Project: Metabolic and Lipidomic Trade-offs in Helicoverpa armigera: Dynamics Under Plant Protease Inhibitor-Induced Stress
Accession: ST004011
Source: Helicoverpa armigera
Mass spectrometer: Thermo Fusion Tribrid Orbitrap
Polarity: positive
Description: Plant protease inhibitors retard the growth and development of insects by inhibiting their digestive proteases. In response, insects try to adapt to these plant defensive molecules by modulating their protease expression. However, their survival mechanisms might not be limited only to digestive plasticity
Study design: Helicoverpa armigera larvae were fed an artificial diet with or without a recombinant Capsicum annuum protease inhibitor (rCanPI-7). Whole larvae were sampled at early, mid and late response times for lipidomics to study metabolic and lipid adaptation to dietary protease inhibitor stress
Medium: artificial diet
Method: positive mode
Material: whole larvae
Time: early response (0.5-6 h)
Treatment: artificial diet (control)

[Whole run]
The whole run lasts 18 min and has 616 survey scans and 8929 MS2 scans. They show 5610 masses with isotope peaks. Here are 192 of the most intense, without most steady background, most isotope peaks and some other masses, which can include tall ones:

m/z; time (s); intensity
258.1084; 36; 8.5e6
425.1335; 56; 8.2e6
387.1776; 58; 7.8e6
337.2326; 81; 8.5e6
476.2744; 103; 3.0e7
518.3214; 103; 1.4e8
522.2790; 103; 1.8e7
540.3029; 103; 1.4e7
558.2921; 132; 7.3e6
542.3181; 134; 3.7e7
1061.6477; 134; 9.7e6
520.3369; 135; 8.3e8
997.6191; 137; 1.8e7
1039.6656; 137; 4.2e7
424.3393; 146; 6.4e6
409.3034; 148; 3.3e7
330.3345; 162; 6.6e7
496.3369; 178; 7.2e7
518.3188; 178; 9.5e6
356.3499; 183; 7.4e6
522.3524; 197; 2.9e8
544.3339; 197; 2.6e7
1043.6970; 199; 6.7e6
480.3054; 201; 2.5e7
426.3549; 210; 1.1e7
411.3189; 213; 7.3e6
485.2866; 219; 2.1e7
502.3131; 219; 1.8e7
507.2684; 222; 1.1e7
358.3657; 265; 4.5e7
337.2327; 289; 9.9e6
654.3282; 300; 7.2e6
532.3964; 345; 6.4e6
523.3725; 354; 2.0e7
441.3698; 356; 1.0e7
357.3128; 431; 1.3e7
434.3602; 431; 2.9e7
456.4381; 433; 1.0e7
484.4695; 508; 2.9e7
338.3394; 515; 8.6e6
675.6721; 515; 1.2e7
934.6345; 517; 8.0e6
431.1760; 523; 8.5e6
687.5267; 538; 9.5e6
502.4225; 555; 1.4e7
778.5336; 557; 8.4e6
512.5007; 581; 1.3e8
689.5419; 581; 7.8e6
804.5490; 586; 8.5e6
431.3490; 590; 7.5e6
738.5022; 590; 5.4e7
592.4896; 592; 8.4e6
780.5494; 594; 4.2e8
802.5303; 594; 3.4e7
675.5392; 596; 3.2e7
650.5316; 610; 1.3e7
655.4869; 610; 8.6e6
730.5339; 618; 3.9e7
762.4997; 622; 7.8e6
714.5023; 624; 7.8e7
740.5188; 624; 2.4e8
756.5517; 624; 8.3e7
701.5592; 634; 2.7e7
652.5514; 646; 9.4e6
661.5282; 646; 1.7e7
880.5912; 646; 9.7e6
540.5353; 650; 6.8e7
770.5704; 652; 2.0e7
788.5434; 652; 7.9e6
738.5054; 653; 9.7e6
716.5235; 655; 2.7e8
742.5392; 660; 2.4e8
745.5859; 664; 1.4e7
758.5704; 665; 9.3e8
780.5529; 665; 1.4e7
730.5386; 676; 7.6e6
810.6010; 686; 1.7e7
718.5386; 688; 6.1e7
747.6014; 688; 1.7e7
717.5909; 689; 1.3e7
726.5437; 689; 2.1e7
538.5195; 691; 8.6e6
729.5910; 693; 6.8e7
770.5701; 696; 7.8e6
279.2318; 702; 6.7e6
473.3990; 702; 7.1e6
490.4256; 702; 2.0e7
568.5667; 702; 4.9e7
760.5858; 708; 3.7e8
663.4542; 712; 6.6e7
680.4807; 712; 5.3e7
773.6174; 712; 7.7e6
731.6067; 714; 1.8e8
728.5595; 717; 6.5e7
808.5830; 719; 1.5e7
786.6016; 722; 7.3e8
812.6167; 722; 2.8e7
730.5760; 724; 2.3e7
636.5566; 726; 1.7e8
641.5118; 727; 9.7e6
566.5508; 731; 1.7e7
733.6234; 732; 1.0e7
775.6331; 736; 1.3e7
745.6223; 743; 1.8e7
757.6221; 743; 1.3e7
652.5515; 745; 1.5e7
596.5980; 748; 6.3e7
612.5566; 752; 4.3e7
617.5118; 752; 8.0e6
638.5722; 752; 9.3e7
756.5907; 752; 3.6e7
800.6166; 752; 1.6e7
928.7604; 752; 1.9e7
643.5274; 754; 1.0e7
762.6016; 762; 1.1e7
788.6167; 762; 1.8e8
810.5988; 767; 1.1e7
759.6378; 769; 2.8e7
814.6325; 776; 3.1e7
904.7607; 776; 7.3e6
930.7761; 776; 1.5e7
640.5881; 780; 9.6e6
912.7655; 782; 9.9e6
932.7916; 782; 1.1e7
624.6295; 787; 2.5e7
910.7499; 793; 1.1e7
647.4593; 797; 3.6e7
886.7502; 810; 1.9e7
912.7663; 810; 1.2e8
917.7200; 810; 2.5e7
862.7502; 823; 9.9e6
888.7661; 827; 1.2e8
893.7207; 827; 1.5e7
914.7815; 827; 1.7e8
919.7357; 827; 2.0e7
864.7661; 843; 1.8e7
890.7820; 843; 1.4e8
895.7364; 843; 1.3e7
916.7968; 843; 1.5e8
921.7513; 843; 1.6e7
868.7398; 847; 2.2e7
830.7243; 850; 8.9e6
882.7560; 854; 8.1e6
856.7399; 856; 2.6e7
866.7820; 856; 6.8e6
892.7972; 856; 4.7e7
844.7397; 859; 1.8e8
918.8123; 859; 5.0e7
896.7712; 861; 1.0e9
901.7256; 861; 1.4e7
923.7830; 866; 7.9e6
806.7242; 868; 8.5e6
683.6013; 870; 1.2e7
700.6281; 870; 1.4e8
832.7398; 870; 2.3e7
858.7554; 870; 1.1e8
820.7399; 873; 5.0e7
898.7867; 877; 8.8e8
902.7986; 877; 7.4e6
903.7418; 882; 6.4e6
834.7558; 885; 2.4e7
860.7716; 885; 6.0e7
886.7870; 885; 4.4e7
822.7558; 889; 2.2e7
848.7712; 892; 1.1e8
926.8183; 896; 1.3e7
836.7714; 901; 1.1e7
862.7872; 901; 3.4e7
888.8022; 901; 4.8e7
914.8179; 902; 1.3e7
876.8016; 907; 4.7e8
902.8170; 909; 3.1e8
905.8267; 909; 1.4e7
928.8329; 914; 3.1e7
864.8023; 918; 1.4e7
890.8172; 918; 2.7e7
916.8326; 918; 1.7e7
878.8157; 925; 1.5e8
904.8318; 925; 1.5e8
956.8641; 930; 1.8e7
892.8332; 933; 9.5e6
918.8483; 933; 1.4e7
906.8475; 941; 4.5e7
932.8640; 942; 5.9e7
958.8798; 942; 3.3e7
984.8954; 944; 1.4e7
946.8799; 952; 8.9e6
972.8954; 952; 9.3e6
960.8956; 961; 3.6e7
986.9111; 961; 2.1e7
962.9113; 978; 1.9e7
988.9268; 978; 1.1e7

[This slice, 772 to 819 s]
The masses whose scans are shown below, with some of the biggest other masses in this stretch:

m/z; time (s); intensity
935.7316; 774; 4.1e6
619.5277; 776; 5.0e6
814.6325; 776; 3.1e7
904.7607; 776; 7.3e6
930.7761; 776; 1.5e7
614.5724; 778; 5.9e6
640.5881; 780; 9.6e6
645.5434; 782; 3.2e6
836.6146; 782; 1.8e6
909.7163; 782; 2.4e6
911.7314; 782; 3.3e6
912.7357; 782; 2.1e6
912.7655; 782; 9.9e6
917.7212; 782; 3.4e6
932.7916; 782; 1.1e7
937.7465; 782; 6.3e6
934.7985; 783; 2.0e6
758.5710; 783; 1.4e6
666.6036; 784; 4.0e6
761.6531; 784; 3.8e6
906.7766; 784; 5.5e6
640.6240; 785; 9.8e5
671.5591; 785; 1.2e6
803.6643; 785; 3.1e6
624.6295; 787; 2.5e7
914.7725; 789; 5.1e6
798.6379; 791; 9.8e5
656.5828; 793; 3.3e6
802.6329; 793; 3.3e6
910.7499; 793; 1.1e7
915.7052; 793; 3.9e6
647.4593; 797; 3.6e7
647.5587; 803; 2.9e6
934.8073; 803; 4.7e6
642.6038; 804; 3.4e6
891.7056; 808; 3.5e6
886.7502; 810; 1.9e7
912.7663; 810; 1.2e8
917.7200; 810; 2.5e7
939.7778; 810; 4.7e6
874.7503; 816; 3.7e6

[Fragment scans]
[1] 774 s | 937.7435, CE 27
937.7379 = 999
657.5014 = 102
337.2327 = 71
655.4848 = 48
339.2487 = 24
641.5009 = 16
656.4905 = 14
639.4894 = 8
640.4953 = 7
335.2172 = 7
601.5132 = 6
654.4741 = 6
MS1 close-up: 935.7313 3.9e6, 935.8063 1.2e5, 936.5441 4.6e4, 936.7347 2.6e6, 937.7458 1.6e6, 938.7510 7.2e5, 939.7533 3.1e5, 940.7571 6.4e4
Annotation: Ion formula probably C57H102NaO8+.
Fragment ions:
m/z 937.7379 C57H102NaO8+ (precursor)
m/z 641.5009 C37H69O8+

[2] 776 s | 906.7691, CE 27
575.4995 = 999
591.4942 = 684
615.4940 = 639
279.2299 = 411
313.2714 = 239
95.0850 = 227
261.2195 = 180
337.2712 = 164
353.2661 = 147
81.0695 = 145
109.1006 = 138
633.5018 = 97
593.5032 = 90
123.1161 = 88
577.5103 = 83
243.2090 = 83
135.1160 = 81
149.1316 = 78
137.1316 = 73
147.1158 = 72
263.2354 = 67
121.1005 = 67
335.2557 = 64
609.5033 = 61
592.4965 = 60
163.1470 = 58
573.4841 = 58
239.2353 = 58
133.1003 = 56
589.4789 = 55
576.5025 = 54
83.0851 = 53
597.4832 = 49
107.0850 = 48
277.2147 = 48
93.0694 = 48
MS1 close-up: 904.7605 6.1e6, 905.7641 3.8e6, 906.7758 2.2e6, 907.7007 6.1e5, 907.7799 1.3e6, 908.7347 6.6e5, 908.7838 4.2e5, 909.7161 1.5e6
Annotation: Ion formula probably C55H104NO8+.
Fragment ions:
m/z 633.5018 C39H69O6+
m/z 609.5033 C37H69O6+
m/z 591.4942 C37H67O5+
m/z 589.4789 C37H65O5+
m/z 575.4995 C37H67O4+
m/z 573.4841 C37H65O4+
m/z 353.2661 C21H37O4+
m/z 337.2712 C21H37O3+
m/z 335.2557 C21H35O3+
m/z 313.2714 C19H37O3+
m/z 279.2299 C18H31O2+
m/z 277.2147 C18H29O2+
m/z 263.2354 C18H31O+
m/z 261.2195 C18H29O+
m/z 243.2090 C18H27+
m/z 239.2353 C16H31O+
m/z 163.1470 C12H19+
m/z 149.1316 C11H17+
m/z 147.1158 C11H15+
m/z 137.1316 C10H17+
m/z 135.1160 C10H15+
m/z 133.1003 C10H13+
m/z 123.1161 C9H15+
m/z 121.1005 C9H13+
m/z 109.1006 C8H13+
m/z 107.0850 C8H11+
m/z 95.0850 C7H11+
m/z 93.0694 C7H9+
m/z 83.0851 C6H11+
m/z 81.0695 C6H9+

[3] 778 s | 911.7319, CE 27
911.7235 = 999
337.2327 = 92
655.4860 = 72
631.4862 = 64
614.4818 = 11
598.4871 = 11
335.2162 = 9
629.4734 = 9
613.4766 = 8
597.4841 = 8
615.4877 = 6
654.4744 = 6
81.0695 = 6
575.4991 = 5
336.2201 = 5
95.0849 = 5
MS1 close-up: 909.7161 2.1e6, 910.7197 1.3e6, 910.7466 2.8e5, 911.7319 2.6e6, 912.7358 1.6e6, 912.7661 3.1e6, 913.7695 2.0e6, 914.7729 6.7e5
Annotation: Ion formula probably C55H100NaO8+.
Fragment ions:
m/z 911.7235 C55H100NaO8+ (precursor)
m/z 655.4860 C39H68NaO6+
m/z 615.4877 C37H68NaO5+
m/z 335.2162 C18H32NaO4+
m/z 95.0849 C7H11+
m/z 81.0695 C6H9+

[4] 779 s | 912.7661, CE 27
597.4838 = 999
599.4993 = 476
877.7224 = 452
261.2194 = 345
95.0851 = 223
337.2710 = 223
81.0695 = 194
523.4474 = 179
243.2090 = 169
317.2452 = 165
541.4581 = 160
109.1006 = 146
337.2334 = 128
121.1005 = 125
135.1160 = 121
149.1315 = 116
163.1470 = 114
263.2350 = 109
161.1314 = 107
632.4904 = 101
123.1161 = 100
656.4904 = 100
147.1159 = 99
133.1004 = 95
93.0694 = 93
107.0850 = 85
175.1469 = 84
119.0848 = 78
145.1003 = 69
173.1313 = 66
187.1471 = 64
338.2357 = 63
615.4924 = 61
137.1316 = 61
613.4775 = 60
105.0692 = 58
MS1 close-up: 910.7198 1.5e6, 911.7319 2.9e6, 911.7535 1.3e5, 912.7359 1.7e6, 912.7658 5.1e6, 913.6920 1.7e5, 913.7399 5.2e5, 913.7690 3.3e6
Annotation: Ion formula probably C57H102NO7+.
Fragment ions:
m/z 877.7224 C57H97O6+
m/z 656.4904 C40H66NO6+
m/z 632.4904 C38H66NO6+
m/z 615.4924 C39H67O5+
m/z 613.4775 C39H65O5+
m/z 599.4993 C39H67O4+
m/z 597.4838 C39H65O4+
m/z 541.4581 C36H61O3+
m/z 523.4474 C36H59O2+
m/z 337.2710 C21H37O3+
m/z 337.2334 C20H33O4+
m/z 317.2452 C21H33O2+
m/z 263.2350 C18H31O+
m/z 261.2194 C18H29O+
m/z 243.2090 C18H27+
m/z 187.1471 C14H19+
m/z 175.1469 C13H19+
m/z 173.1313 C13H17+
m/z 163.1470 C12H19+
m/z 161.1314 C12H17+
m/z 149.1315 C11H17+
m/z 147.1159 C11H15+
m/z 145.1003 C11H13+
m/z 137.1316 C10H17+
m/z 135.1160 C10H15+
m/z 133.1004 C10H13+
m/z 123.1161 C9H15+
m/z 121.1005 C9H13+
m/z 119.0848 C9H11+
m/z 109.1006 C8H13+
m/z 107.0850 C8H11+
m/z 105.0692 C8H9+
m/z 95.0851 C7H11+
m/z 93.0694 C7H9+
m/z 81.0695 C6H9+

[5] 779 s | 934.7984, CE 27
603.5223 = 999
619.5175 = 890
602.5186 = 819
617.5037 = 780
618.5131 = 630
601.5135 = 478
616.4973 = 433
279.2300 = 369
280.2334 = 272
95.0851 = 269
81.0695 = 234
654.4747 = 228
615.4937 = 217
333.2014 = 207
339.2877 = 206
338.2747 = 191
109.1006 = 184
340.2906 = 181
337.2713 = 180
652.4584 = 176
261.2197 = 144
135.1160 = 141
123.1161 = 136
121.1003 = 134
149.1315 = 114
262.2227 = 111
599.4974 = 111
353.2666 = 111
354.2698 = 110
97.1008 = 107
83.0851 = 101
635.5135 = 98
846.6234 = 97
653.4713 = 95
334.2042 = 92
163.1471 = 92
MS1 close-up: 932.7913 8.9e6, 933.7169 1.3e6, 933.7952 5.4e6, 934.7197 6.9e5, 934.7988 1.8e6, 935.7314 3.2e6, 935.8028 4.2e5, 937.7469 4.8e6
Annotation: Composition C57H106NO8+; not identified further. Confidence 0.93. Class: Glycerolipids. The selected precursor is its M+2 isotope peak.

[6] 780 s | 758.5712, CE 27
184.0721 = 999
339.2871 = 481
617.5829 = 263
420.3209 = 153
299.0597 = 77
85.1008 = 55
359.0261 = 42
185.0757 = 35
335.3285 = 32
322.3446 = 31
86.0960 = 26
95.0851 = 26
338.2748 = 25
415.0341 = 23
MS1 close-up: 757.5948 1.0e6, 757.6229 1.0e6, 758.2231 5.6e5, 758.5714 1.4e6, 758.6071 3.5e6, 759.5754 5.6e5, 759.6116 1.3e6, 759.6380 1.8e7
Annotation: Likely the lipid PC 34:2 (C42H80NO8P, [M+H]+). Confidence 0.90. The spectrum may be mixed.
Fragment ions:
m/z 617.5829 C41H77O3+
m/z 420.3209 C22H47NO4P+
m/z 339.2871 C21H39O3+
m/z 184.0721 C5H15NO4P+
m/z 85.1008 C6H13+

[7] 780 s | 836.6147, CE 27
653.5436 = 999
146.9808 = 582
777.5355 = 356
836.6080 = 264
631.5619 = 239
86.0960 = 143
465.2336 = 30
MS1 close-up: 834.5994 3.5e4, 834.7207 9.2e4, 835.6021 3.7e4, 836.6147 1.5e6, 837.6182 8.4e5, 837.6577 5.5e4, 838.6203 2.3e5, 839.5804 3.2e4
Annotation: Likely the lipid PC 38:2 (C46H88NO8P, [M+Na]+). This ion alone may not settle the call. Confidence 0.87.
Fragment ions:
m/z 836.6080 C46H88NNaO8P+ (precursor)
m/z 777.5355 C43H79NaO8P+
m/z 146.9808 C2H5NaO4P+
m/z 86.0960 C5H12N+

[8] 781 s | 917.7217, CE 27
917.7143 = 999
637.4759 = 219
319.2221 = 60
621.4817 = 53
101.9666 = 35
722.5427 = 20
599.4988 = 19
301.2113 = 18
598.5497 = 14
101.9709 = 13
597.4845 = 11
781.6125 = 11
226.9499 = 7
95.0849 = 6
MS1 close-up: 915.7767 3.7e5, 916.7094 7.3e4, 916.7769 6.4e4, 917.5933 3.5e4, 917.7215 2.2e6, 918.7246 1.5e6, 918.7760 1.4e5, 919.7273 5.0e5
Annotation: Ion formula probably C57H98NaO7+.
Fragment ions:
m/z 917.7143 C57H98NaO7+ (precursor)
m/z 319.2221 C18H32NaO3+
m/z 301.2113 C18H30NaO2+

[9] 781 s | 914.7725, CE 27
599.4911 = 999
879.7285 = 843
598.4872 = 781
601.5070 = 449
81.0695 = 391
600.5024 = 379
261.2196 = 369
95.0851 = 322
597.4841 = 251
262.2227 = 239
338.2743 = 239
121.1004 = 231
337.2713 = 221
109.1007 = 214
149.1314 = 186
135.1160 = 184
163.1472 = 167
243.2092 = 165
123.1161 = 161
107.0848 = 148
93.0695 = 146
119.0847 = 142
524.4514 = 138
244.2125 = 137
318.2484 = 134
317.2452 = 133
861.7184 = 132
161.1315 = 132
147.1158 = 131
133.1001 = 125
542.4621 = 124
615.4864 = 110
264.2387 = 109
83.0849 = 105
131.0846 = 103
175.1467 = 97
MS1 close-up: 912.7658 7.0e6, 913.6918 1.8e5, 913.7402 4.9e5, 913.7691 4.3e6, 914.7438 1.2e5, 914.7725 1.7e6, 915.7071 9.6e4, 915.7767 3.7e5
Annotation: Ion formula probably C57H102NO7+. Confidence 0.88. Class: Glycerolipids. The selected precursor is its M+2 isotope peak.

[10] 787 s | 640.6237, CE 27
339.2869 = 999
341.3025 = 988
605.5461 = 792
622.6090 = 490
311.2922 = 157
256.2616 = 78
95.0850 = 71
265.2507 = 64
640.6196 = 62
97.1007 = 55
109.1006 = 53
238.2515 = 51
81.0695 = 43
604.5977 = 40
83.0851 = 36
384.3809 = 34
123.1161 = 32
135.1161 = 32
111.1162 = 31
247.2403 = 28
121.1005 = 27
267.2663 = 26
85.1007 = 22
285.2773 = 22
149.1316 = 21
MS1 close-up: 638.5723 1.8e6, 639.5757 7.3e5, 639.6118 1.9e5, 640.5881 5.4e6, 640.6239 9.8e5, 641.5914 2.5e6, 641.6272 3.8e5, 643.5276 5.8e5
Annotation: Composition C40H82NO4+; not identified further. Confidence 0.97. Class: Glycerolipids.
Fragment ions:
m/z 640.6196 C40H82NO4+ (precursor)
m/z 622.6090 C40H80NO3+
m/z 341.3025 C21H41O3+
m/z 339.2869 C21H39O3+
m/z 311.2922 C20H39O2+
m/z 265.2507 C18H33O+
m/z 256.2616 C16H34NO+
m/z 238.2515 C16H32N+
m/z 109.1006 C8H13+
m/z 97.1007 C7H13+
m/z 95.0850 C7H11+
m/z 81.0695 C6H9+

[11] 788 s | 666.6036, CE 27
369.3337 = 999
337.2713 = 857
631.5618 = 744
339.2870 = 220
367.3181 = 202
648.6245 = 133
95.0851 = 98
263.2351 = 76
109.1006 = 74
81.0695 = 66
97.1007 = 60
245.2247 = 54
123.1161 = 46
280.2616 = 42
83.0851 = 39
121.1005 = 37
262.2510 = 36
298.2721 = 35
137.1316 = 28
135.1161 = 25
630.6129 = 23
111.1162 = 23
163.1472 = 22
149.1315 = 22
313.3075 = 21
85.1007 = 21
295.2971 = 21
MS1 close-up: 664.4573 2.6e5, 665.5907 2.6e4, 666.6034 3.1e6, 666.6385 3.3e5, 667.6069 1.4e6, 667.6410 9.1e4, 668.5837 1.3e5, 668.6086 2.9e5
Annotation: Lipid: DG 18:2_20:0 (C41H76O5, [M+NH4]+).
Fragment ions:
m/z 631.5618 C41H75O4+
m/z 369.3337 C23H45O3+
m/z 367.3181 C23H43O3+
m/z 339.2870 C21H39O3+
m/z 337.2713 C21H37O3+
m/z 280.2616 C18H34NO+
m/z 263.2351 C18H31O+
m/z 245.2247 C18H29+
m/z 123.1161 C9H15+
m/z 109.1006 C8H13+
m/z 97.1007 C7H13+
m/z 95.0851 C7H11+
m/z 81.0695 C6H9+

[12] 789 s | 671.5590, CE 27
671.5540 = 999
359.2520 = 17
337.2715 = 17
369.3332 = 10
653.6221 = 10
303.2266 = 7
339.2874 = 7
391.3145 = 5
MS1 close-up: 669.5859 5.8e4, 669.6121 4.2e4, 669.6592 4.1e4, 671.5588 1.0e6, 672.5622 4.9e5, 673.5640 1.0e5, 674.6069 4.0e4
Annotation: Appears at about the same time as scan 11, and together they fit one molecule, C41H76O5, as [M+NH4]+ there and [M+Na]+ here. That would make the ion C41H76NaO5+.
Fragment ions:
m/z 671.5540 C41H76NaO5+ (precursor)
m/z 391.3145 C23H44NaO3+
m/z 369.3332 C23H45O3+
m/z 359.2520 C21H36NaO3+
m/z 303.2266 C18H32NaO2+

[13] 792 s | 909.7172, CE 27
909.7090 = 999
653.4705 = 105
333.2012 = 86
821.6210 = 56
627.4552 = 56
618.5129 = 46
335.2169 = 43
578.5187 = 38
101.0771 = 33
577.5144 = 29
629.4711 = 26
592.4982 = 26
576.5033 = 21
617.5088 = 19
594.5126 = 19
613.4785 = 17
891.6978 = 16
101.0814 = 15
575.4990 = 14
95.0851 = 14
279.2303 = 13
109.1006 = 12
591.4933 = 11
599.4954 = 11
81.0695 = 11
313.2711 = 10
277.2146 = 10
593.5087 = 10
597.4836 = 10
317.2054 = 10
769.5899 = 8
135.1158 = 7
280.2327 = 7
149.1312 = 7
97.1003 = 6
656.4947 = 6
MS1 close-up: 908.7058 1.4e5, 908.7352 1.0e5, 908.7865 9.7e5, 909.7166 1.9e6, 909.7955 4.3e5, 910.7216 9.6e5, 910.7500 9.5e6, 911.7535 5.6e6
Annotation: Ion formula probably C55H98NaO8+.
Fragment ions:
m/z 909.7090 C55H98NaO8+ (precursor)
m/z 891.6978 C55H96NaO7+
m/z 821.6210 C50H86NaO7+
m/z 653.4705 C39H66NaO6+
m/z 333.2012 C18H30NaO4+
m/z 317.2054 C18H30NaO3+
m/z 313.2711 C19H37O3+
m/z 149.1312 C11H17+
m/z 135.1158 C10H15+
m/z 109.1006 C8H13+
m/z 97.1003 C7H13+
m/z 95.0851 C7H11+
m/z 81.0695 C6H9+

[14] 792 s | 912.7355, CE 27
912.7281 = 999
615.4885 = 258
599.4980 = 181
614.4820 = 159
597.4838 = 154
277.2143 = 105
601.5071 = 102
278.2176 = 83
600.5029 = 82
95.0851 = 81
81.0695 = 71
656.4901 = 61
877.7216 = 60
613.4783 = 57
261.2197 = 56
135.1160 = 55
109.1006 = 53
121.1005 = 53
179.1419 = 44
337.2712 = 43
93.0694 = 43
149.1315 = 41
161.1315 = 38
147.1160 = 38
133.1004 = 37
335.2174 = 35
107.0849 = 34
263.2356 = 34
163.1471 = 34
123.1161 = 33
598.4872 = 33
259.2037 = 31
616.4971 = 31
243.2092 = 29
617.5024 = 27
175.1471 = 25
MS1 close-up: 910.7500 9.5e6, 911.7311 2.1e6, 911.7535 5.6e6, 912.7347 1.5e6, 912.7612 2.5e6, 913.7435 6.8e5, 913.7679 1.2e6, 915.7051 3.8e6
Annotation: Ion formula probably C55H100NaO8+. The spectrum may be mixed.

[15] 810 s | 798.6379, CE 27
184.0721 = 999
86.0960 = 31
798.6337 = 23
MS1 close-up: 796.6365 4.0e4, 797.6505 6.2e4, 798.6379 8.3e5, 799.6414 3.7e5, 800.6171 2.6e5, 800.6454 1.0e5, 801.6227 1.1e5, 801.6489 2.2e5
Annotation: Likely formula C46H88NO7P ([M+H]+, ion C46H89NO7P+). Confidence 0.99. Class: Glycerophospholipids.
Fragment ions:
m/z 798.6337 C46H89NO7P+ (precursor)
m/z 184.0721 C5H15NO4P+

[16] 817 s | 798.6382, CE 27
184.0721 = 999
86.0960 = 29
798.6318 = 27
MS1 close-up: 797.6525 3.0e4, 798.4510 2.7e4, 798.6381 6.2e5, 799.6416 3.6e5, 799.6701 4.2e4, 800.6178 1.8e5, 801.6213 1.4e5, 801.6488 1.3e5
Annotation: [M+H]+ of PC O-38:3, C46H88NO7P (rule-based lipid annotation). Only the total of carbons and double bonds is known.
Fragment ions:
m/z 798.6318 C46H89NO7P+ (precursor)
m/z 184.0721 C5H15NO4P+

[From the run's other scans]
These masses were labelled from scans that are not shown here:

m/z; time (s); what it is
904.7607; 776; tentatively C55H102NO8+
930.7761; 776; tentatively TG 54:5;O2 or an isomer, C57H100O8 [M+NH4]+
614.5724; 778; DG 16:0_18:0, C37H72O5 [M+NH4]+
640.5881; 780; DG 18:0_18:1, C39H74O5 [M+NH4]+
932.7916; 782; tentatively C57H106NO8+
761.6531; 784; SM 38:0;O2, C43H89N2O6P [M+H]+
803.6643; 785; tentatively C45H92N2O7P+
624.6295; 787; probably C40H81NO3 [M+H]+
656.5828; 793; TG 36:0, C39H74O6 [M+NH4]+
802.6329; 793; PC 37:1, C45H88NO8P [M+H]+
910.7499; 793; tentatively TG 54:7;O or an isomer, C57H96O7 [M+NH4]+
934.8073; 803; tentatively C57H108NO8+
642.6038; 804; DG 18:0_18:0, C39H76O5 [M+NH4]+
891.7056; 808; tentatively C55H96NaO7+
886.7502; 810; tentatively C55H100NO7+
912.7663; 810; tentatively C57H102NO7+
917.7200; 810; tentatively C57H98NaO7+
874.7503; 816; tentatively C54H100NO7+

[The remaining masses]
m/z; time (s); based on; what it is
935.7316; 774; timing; probably [M+Na]+ of the molecule that gives 930.7761 (tentatively TG 54:5;O2 or an isomer)
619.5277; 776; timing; probably [M+Na]+ of the molecule that gives 614.5724 (DG 16:0_18:0)
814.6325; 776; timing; probably [M+H]+ of the molecule that gives 836.6146 (likely PC 38:2)
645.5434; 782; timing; probably [M+Na]+ of the molecule that gives 640.5881 (DG 18:0_18:1)
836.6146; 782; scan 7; likely PC 38:2, C46H88NO8P [M+Na]+
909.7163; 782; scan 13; tentatively C55H98NaO8+
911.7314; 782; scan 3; tentatively C55H100NaO8+
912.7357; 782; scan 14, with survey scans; probably an isotope peak of 911.7314
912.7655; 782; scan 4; tentatively C57H102NO7+
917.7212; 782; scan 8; tentatively C57H98NaO7+
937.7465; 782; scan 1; tentatively C57H102NaO8+
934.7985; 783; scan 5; perhaps an isotope peak of C57H106NO8+
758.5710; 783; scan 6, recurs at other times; likely PC 34:2, C42H80NO8P [M+H]+ (the spectrum may be mixed) (perhaps background, or a peak's tail)
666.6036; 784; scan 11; DG 18:2_20:0, C41H76O5 [M+NH4]+
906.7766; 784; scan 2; tentatively C55H104NO8+
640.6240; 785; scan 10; C40H82NO4+
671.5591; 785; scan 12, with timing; probably [M+Na]+ of the molecule that gives 666.6036 (DG 18:2_20:0)
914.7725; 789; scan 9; perhaps an isotope peak of C57H102NO7+
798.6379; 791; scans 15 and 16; PC O-38:3, C46H88NO7P [M+H]+
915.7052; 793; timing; probably [M+Na]+ of the molecule that gives 910.7499 (tentatively TG 54:7;O or an isomer)
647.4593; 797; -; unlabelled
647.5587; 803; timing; probably [M+Na]+ of the molecule that gives 642.6038 (DG 18:0_18:0)
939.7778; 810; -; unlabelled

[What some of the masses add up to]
- At 776 s, 2 masses probably come from one molecule, tentatively TG 54:5;O2 or an isomer (C57H100O8): 930.7761 [M+NH4]+ and 935.7316 [M+Na]+.
- At 778 s, 2 masses probably come from one molecule, DG 16:0_18:0 (C37H72O5): 614.5724 [M+NH4]+ and 619.5277 [M+Na]+.
- At 780 s, 2 masses probably come from one molecule, DG 18:0_18:1 (C39H74O5): 640.5881 [M+NH4]+ and 645.5434 [M+Na]+.
- At 782 s, 2 masses probably come from one molecule, likely PC 38:2 (C46H88NO8P): 836.6146 [M+Na]+ and 814.6325 [M+H]+.
- At 784 s, 2 masses probably come from one molecule, DG 18:2_20:0 (C41H76O5): 666.6036 [M+NH4]+ and 671.5591 [M+Na]+.
- At 793 s, 2 masses probably come from one molecule, tentatively TG 54:7;O or an isomer (C57H96O7): 910.7499 [M+NH4]+ and 915.7052 [M+Na]+.
- At 804 s, 2 masses probably come from one molecule, DG 18:0_18:0 (C39H76O5): 642.6038 [M+NH4]+ and 647.5587 [M+Na]+.